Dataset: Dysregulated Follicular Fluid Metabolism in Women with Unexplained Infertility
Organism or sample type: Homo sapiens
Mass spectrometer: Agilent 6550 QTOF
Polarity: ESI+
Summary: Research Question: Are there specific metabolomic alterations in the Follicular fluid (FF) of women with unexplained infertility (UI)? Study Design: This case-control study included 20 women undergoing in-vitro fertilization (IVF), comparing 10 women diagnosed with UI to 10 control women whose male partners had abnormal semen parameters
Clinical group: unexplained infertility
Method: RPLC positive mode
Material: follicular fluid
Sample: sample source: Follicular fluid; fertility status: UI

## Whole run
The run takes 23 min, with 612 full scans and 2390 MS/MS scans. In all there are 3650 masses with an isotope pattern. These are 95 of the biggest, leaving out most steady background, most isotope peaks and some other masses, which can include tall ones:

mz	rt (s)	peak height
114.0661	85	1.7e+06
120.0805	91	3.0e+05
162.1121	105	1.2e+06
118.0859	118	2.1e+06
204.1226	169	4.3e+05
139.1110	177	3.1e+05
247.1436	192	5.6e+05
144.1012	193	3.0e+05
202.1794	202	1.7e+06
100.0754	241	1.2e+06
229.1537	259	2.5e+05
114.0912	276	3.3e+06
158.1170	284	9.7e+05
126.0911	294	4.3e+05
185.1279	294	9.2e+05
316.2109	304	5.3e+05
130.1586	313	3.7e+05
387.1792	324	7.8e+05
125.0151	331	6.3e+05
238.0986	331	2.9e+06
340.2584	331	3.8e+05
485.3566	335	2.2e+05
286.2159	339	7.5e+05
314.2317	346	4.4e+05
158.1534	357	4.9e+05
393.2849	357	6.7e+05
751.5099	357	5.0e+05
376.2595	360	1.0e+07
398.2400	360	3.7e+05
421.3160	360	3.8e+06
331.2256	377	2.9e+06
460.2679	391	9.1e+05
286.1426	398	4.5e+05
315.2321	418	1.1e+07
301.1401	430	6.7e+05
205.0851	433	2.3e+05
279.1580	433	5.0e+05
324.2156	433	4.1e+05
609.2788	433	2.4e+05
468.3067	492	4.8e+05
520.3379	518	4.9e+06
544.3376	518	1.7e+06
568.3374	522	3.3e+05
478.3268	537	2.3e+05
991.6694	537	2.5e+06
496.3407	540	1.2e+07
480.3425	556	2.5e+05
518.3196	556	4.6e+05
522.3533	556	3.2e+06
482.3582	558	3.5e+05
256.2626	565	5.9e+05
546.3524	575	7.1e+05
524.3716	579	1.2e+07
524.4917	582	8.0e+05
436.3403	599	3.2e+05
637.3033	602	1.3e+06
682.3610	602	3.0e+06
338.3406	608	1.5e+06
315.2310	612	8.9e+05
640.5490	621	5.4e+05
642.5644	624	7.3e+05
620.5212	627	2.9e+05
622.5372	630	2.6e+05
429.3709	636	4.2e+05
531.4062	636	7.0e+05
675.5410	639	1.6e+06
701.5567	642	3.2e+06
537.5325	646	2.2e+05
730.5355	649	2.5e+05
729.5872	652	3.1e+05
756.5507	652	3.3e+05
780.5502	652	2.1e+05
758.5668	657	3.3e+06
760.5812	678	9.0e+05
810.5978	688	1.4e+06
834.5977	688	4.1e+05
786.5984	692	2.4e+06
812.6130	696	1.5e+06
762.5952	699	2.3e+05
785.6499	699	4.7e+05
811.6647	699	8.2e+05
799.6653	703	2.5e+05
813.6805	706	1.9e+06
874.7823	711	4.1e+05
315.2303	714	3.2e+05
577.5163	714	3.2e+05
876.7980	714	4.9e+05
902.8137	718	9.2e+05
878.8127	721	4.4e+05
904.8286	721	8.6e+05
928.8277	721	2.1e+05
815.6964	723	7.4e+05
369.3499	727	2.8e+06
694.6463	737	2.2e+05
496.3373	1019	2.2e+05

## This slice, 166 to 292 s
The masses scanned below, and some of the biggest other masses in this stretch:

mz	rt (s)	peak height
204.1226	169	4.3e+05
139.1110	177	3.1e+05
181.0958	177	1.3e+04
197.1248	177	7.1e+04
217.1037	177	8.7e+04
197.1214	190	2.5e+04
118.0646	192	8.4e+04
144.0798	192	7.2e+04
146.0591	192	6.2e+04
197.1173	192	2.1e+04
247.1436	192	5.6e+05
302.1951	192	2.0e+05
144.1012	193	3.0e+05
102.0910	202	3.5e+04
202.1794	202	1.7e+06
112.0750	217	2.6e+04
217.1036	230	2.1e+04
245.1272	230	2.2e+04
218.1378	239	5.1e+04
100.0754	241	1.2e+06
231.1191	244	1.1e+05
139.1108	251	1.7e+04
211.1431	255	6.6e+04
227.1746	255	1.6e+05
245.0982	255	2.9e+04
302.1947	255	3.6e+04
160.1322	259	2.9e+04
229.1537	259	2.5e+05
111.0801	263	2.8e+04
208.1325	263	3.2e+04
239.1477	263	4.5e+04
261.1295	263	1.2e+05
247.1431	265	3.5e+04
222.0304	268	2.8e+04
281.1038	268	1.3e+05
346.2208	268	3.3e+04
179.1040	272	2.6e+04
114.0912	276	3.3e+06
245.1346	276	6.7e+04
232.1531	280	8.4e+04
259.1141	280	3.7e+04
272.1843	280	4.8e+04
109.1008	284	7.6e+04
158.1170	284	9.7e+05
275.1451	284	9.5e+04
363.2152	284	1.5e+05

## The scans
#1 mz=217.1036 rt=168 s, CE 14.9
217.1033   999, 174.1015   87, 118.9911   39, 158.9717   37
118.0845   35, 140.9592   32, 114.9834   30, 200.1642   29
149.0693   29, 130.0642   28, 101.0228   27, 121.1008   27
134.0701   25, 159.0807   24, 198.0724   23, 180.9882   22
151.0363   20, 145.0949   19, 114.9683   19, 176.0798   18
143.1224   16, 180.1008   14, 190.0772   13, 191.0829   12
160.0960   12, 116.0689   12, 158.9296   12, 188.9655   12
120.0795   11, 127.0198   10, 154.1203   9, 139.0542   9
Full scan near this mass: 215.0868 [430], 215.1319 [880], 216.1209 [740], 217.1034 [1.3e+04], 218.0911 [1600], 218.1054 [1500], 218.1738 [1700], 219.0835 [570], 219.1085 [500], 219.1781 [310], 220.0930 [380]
Low-mass fragments fit 160.0960 C7H14NO3+, 134.0701 C7H8N3+, 120.0795 C8H10N+.

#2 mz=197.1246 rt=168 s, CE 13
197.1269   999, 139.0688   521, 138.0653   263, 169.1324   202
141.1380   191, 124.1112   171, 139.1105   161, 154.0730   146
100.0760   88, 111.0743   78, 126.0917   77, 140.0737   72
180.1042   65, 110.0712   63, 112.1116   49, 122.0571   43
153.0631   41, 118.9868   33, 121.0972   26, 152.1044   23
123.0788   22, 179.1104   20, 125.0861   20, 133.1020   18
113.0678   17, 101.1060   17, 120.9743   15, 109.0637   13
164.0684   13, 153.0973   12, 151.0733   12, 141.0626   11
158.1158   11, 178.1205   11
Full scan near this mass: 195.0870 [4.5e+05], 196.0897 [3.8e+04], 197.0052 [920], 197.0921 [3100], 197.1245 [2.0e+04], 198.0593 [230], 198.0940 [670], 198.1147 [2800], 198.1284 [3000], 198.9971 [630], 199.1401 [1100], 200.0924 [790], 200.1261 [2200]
Low-mass fragments fit 141.1380 C8H17N2+, 138.0653 C6H8N3O+, 112.1116 C7H14N+.

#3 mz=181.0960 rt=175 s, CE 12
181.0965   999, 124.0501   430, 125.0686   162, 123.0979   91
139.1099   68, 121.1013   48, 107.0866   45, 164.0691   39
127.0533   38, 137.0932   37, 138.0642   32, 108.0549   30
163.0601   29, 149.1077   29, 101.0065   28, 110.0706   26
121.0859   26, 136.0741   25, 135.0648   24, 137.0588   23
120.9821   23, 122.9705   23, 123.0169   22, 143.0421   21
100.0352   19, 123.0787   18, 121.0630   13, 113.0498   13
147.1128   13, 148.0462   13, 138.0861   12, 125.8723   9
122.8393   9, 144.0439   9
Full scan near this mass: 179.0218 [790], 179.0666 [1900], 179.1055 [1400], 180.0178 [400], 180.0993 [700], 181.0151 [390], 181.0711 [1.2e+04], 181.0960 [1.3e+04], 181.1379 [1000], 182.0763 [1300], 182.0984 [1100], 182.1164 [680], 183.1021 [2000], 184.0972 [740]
Low-mass fragments fit 121.0859 C5H13O3+, 110.0706 C5H8N3+, 108.0549 C5H6N3+. The spectrum may be mixed.

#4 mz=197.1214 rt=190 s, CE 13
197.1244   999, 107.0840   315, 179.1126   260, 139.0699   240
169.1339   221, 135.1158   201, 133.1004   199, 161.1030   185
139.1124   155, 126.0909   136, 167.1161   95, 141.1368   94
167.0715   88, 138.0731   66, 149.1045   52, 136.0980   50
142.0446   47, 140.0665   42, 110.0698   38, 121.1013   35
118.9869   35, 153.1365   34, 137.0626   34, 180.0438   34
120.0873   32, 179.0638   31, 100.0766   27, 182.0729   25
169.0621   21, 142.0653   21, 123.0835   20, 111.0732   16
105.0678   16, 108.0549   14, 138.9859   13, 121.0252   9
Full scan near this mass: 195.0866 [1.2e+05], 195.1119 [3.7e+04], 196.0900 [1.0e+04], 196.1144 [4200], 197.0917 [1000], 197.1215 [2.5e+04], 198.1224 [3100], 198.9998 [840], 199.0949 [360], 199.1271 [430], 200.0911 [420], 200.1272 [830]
Low-mass fragments fit 135.1158 C10H15+.

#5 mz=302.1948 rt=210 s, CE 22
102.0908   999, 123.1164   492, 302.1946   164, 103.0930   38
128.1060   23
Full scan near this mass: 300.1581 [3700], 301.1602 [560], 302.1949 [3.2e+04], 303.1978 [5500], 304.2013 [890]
Likely formula C15H27NO5 ([M+H]+, ion C15H28NO5+).
Structure candidates for C15H27NO5 [M+H]+, most likely first: CC1(C)CC(OC(=O)CCC(=O)O)CC(C)(C)N1CCO (0.58); CC1(C)CC(O)CC(C)(C)N1CCOC(=O)CCC(=O)O (0.05); CCON1C(C)(C)CC(OC(=O)CCC(=O)O)CC1(C)C (0.04); CC(O)N1C(C)(C)CC(OC(=O)CCC(=O)O)CC1(C)C (0.03); other (0.30)
Peaks: m/z 302.1946 C15H28NO5+ precursor; m/z 123.1164 C9H15+; m/z 102.0908 C5H12NO+

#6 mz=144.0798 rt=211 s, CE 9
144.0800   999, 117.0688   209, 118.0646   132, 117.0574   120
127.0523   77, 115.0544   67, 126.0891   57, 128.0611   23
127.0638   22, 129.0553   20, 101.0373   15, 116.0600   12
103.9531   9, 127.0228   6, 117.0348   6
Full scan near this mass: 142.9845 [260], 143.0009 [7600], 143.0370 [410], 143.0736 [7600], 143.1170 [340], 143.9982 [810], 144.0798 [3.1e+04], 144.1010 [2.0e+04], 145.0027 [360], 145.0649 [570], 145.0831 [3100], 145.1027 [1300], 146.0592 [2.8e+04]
Composition C10H10N+; not identified further. This scan alone may not settle the call.
Peaks: m/z 144.0800 C10H10N+ precursor; m/z 128.0611 C10H8+•; m/z 118.0646 C8H8N+; m/z 117.0688 C9H9+; m/z 117.0574 C8H7N+•; m/z 115.0544 C9H7+; m/z 101.0373 C8H5+

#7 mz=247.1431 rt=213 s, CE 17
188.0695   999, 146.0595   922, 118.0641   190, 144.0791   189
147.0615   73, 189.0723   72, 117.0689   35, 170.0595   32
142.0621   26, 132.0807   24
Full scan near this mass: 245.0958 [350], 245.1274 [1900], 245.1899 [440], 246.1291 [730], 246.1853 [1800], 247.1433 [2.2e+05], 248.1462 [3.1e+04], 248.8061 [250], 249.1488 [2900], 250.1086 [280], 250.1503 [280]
Composition C14H19N2O2+; not identified further.
Peaks: m/z 188.0695 C11H10NO2+; m/z 146.0595 C9H8NO+; m/z 144.0791 C10H10N+; m/z 118.0641 C8H8N+

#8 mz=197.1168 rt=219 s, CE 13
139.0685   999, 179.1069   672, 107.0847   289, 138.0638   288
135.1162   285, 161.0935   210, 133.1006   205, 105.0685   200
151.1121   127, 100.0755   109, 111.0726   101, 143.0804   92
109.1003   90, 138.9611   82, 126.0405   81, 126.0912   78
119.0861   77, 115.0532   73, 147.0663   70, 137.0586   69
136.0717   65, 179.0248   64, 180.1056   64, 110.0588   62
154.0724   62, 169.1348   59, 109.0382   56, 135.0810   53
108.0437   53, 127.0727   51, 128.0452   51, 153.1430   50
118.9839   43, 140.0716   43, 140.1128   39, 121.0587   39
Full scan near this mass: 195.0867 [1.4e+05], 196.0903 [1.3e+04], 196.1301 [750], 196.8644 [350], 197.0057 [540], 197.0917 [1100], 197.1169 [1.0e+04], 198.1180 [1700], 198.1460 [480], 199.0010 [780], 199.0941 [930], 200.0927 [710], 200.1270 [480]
Composition C11H17O3+; not identified further. This scan alone may not settle the call.

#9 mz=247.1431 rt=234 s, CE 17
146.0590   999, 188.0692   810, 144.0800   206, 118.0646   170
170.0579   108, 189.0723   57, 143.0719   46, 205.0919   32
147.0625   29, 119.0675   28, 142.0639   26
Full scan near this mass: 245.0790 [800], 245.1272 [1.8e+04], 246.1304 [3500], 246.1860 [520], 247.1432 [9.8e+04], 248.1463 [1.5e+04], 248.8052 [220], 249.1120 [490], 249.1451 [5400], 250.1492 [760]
Composition C14H19N2O2+; not identified further. Likely class: Carboxylic acids and derivatives.
Peaks: m/z 188.0692 C11H10NO2+; m/z 146.0590 C9H8NO+; m/z 144.0800 C10H10N+; m/z 118.0646 C8H8N+

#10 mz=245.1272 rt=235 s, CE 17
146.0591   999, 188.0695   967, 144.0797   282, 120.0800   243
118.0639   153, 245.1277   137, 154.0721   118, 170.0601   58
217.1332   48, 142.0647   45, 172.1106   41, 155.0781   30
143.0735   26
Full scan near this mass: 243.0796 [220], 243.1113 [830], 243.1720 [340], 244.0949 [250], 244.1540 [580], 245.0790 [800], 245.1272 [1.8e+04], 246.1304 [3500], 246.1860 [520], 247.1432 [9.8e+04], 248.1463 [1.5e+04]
Likely formula C14H16N2O2 ([M+H]+, ion C14H17N2O2+). Likely class: Carboxylic acids and derivatives.
Structure candidates for C14H16N2O2 [M+H]+, most likely first: 2-(cyclopropylamino)-3-(1H-indol-3-yl)propanoic acid, O=C(O)C(Cc1c[nH]c2ccccc12)NC1CC1 (0.42); 3-(1H-indol-3-yl)-2-(prop-2-enylamino)propanoic acid, C=CCNC(Cc1c[nH]c2ccccc12)C(=O)O (0.24); other (0.34)
Peaks: m/z 245.1277 C14H17N2O2+ precursor; m/z 217.1332 C13H17N2O+; m/z 188.0695 C11H10NO2+; m/z 172.1106 C12H14N+; m/z 170.0601 C11H8NO+; m/z 154.0721 C7H10N2O2+•; m/z 146.0591 C9H8NO+; m/z 144.0797 C10H10N+; m/z 142.0647 C10H8N+; m/z 120.0800 C8H10N+; m/z 118.0639 C8H8N+

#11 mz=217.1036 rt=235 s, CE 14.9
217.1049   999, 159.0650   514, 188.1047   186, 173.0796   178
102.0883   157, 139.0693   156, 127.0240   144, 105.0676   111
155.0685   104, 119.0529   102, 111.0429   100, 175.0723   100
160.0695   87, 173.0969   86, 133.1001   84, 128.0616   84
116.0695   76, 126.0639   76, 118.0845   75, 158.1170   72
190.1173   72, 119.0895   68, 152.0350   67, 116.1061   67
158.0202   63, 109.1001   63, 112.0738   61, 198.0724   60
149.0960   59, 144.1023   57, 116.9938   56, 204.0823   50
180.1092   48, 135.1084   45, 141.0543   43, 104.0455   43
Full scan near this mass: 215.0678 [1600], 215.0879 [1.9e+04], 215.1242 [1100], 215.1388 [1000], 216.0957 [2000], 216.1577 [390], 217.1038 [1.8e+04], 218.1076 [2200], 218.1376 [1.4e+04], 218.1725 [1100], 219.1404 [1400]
Low-mass fragments fit 141.0543 C7H9O3+, 133.1001 C10H13+.

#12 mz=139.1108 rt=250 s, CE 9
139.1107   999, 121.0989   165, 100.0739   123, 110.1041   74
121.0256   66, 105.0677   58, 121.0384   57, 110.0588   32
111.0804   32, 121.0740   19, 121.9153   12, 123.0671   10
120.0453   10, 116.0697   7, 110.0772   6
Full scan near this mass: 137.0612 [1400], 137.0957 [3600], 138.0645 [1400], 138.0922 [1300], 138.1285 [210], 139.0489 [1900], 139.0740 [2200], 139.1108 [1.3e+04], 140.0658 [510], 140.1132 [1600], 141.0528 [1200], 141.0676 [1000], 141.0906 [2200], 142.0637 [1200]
Composition C9H15O+; not identified further. This scan alone may not settle the call.

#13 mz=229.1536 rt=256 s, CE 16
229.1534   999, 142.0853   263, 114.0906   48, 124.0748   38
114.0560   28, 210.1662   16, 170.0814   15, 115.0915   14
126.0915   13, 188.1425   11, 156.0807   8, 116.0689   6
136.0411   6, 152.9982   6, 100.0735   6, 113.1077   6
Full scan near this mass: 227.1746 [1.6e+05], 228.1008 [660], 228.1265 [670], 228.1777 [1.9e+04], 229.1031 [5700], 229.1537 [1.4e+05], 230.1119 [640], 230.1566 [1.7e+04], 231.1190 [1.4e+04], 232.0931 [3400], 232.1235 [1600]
[M+H]+ of C11H20N2O3; best candidate, uncertain: Tmap, CC(C(=O)N1CCCC1C(=O)[O-])[N+](C)(C)C. This scan alone may not settle the call.
Structure candidates for C11H20N2O3 [M+H]+, most likely first: Tmap, CC(C(=O)N1CCCC1C(=O)[O-])[N+](C)(C)C (0.67); other (0.33)
Peaks: m/z 229.1534 C11H21N2O3+ precursor; m/z 142.0853 C7H12NO2+; m/z 126.0915 C7H12NO+; m/z 124.0748 C7H10NO+; m/z 114.0906 C6H12NO+

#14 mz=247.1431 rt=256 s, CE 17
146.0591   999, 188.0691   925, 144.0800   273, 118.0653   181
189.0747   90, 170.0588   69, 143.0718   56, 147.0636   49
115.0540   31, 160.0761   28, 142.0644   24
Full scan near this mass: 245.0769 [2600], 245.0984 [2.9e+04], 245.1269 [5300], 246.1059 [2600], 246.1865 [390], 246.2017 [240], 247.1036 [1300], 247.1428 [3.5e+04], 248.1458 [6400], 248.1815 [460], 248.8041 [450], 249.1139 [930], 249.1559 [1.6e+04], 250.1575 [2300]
Composition C14H19N2O2+; not identified further.
Peaks: m/z 188.0691 C11H10NO2+; m/z 170.0588 C11H8NO+; m/z 146.0591 C9H8NO+; m/z 144.0800 C10H10N+; m/z 118.0653 C8H8N+

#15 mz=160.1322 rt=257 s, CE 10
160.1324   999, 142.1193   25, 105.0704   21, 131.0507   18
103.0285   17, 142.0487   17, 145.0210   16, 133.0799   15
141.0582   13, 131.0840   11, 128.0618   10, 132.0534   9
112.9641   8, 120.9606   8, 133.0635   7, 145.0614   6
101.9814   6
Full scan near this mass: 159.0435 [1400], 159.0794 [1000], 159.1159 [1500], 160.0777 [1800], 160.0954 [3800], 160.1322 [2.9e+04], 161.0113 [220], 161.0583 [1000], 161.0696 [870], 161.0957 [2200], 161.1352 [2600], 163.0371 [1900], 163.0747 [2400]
Composition C8H18NO2+; not identified further. This scan alone may not settle the call.

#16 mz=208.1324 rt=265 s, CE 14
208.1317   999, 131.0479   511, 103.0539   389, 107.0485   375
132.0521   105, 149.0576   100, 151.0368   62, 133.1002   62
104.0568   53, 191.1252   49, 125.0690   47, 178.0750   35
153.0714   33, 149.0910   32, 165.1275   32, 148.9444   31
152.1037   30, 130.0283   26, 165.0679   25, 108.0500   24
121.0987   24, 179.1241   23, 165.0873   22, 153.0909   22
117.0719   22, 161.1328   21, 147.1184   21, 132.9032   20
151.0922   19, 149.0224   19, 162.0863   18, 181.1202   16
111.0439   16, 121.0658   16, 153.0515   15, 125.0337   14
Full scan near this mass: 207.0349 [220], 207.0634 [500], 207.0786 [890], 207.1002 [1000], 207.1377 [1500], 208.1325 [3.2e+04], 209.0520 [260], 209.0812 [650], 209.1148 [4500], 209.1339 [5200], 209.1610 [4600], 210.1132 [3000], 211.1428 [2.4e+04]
Composition C12H18NO2+; not identified further. This scan alone may not settle the call.
Peaks: m/z 208.1317 C12H18NO2+ precursor; m/z 153.0909 C9H13O2+; m/z 133.1002 C10H13+; m/z 131.0479 C9H7O+; m/z 107.0485 C7H7O+; m/z 103.0539 C8H7+

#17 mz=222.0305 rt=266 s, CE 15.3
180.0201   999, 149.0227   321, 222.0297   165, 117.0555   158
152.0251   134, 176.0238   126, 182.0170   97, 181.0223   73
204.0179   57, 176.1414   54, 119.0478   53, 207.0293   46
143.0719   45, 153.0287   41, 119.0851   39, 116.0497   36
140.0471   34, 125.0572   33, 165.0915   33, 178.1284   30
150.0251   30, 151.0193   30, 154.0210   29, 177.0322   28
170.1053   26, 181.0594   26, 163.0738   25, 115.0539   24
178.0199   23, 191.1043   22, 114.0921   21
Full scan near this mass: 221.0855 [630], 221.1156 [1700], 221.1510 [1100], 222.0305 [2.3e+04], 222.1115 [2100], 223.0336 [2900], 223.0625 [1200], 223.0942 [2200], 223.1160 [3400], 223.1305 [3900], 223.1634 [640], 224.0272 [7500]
Likely formula C11H8ClNO2 ([M+H]+, ion C11H9ClNO2+). This scan alone may not settle the call.
Peaks: m/z 222.0297 C11H9ClNO2+ precursor; m/z 180.0201 C9H7ClNO+; m/z 152.0251 C8H7ClN+; m/z 119.0478 C8H7O+

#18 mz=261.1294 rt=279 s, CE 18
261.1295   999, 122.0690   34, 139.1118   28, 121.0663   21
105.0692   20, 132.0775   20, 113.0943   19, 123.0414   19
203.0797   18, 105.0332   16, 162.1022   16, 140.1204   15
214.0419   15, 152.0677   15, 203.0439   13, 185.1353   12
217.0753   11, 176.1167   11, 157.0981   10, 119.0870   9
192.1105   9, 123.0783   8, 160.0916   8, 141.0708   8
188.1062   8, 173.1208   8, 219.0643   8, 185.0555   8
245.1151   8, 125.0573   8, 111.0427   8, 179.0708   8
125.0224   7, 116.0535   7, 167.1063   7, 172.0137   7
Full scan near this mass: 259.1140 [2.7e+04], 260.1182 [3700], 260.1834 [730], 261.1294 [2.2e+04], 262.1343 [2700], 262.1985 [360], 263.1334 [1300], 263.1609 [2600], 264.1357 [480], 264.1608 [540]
Low-mass fragments fit 105.0692 C8H9+.

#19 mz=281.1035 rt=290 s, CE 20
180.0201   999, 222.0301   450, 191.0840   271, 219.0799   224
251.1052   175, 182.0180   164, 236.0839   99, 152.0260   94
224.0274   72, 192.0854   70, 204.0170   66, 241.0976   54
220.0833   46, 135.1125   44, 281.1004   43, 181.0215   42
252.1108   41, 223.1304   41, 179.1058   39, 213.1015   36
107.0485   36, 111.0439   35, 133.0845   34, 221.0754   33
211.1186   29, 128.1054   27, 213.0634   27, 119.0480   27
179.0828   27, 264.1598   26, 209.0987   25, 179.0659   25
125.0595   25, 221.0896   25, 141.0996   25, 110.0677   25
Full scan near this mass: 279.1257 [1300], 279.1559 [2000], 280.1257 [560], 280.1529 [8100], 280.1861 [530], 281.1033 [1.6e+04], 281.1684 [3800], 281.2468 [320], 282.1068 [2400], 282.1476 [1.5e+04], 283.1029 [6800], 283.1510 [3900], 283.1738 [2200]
Formula candidates: C14H18ClN2O2+, score 0.76. If right, neutral C14H17ClN2O2, [M+H]+. Under C14H18ClN2O2+: peaks explained: 241.0976 C13H18ClO2+, 222.0301 C11H9ClNO2+, 180.0201 C9H7ClNO+, 152.0260 C8H7ClN+. Losses from the precursor: C3H9N to 222.0301.

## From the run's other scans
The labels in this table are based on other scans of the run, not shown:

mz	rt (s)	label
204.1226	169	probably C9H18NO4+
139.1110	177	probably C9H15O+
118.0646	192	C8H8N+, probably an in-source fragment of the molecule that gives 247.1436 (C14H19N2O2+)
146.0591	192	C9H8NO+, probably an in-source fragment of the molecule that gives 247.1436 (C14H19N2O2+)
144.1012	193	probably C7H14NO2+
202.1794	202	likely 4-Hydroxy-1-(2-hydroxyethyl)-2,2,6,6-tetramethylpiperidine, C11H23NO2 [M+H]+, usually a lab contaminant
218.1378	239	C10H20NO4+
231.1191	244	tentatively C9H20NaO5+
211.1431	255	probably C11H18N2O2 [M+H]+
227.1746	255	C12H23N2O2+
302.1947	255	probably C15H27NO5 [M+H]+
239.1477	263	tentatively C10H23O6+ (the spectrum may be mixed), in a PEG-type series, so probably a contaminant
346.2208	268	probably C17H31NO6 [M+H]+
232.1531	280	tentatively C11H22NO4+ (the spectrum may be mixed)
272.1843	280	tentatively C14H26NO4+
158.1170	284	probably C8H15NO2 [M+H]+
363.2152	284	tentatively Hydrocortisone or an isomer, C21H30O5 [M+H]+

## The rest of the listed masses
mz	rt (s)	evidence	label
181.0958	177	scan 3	unknown
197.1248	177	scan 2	unknown
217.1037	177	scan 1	unknown
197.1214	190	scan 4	unknown
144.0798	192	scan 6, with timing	C10H10N+, probably an in-source fragment of the molecule that gives 247.1436 (C14H19N2O2+)
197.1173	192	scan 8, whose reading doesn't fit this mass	unknown
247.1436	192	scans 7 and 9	C14H19N2O2+
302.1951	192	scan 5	probably C15H27NO5 [M+H]+
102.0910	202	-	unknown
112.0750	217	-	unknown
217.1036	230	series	likely an ethoxylated polymer, one of a series 44.026 Da apart in neutral mass
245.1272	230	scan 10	probably C14H16N2O2 [M+H]+
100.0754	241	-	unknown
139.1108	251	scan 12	probably C9H15O+
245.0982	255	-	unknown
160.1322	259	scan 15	probably C8H18NO2+
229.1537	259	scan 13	tentatively Tmap, C11H20N2O3 [M+H]+
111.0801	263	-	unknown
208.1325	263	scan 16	probably C12H18NO2+
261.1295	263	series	likely an ethoxylated polymer, one of a series 44.026 Da apart in neutral mass
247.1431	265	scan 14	C14H19N2O2+
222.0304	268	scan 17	probably C11H8ClNO2 [M+H]+
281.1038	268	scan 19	unknown
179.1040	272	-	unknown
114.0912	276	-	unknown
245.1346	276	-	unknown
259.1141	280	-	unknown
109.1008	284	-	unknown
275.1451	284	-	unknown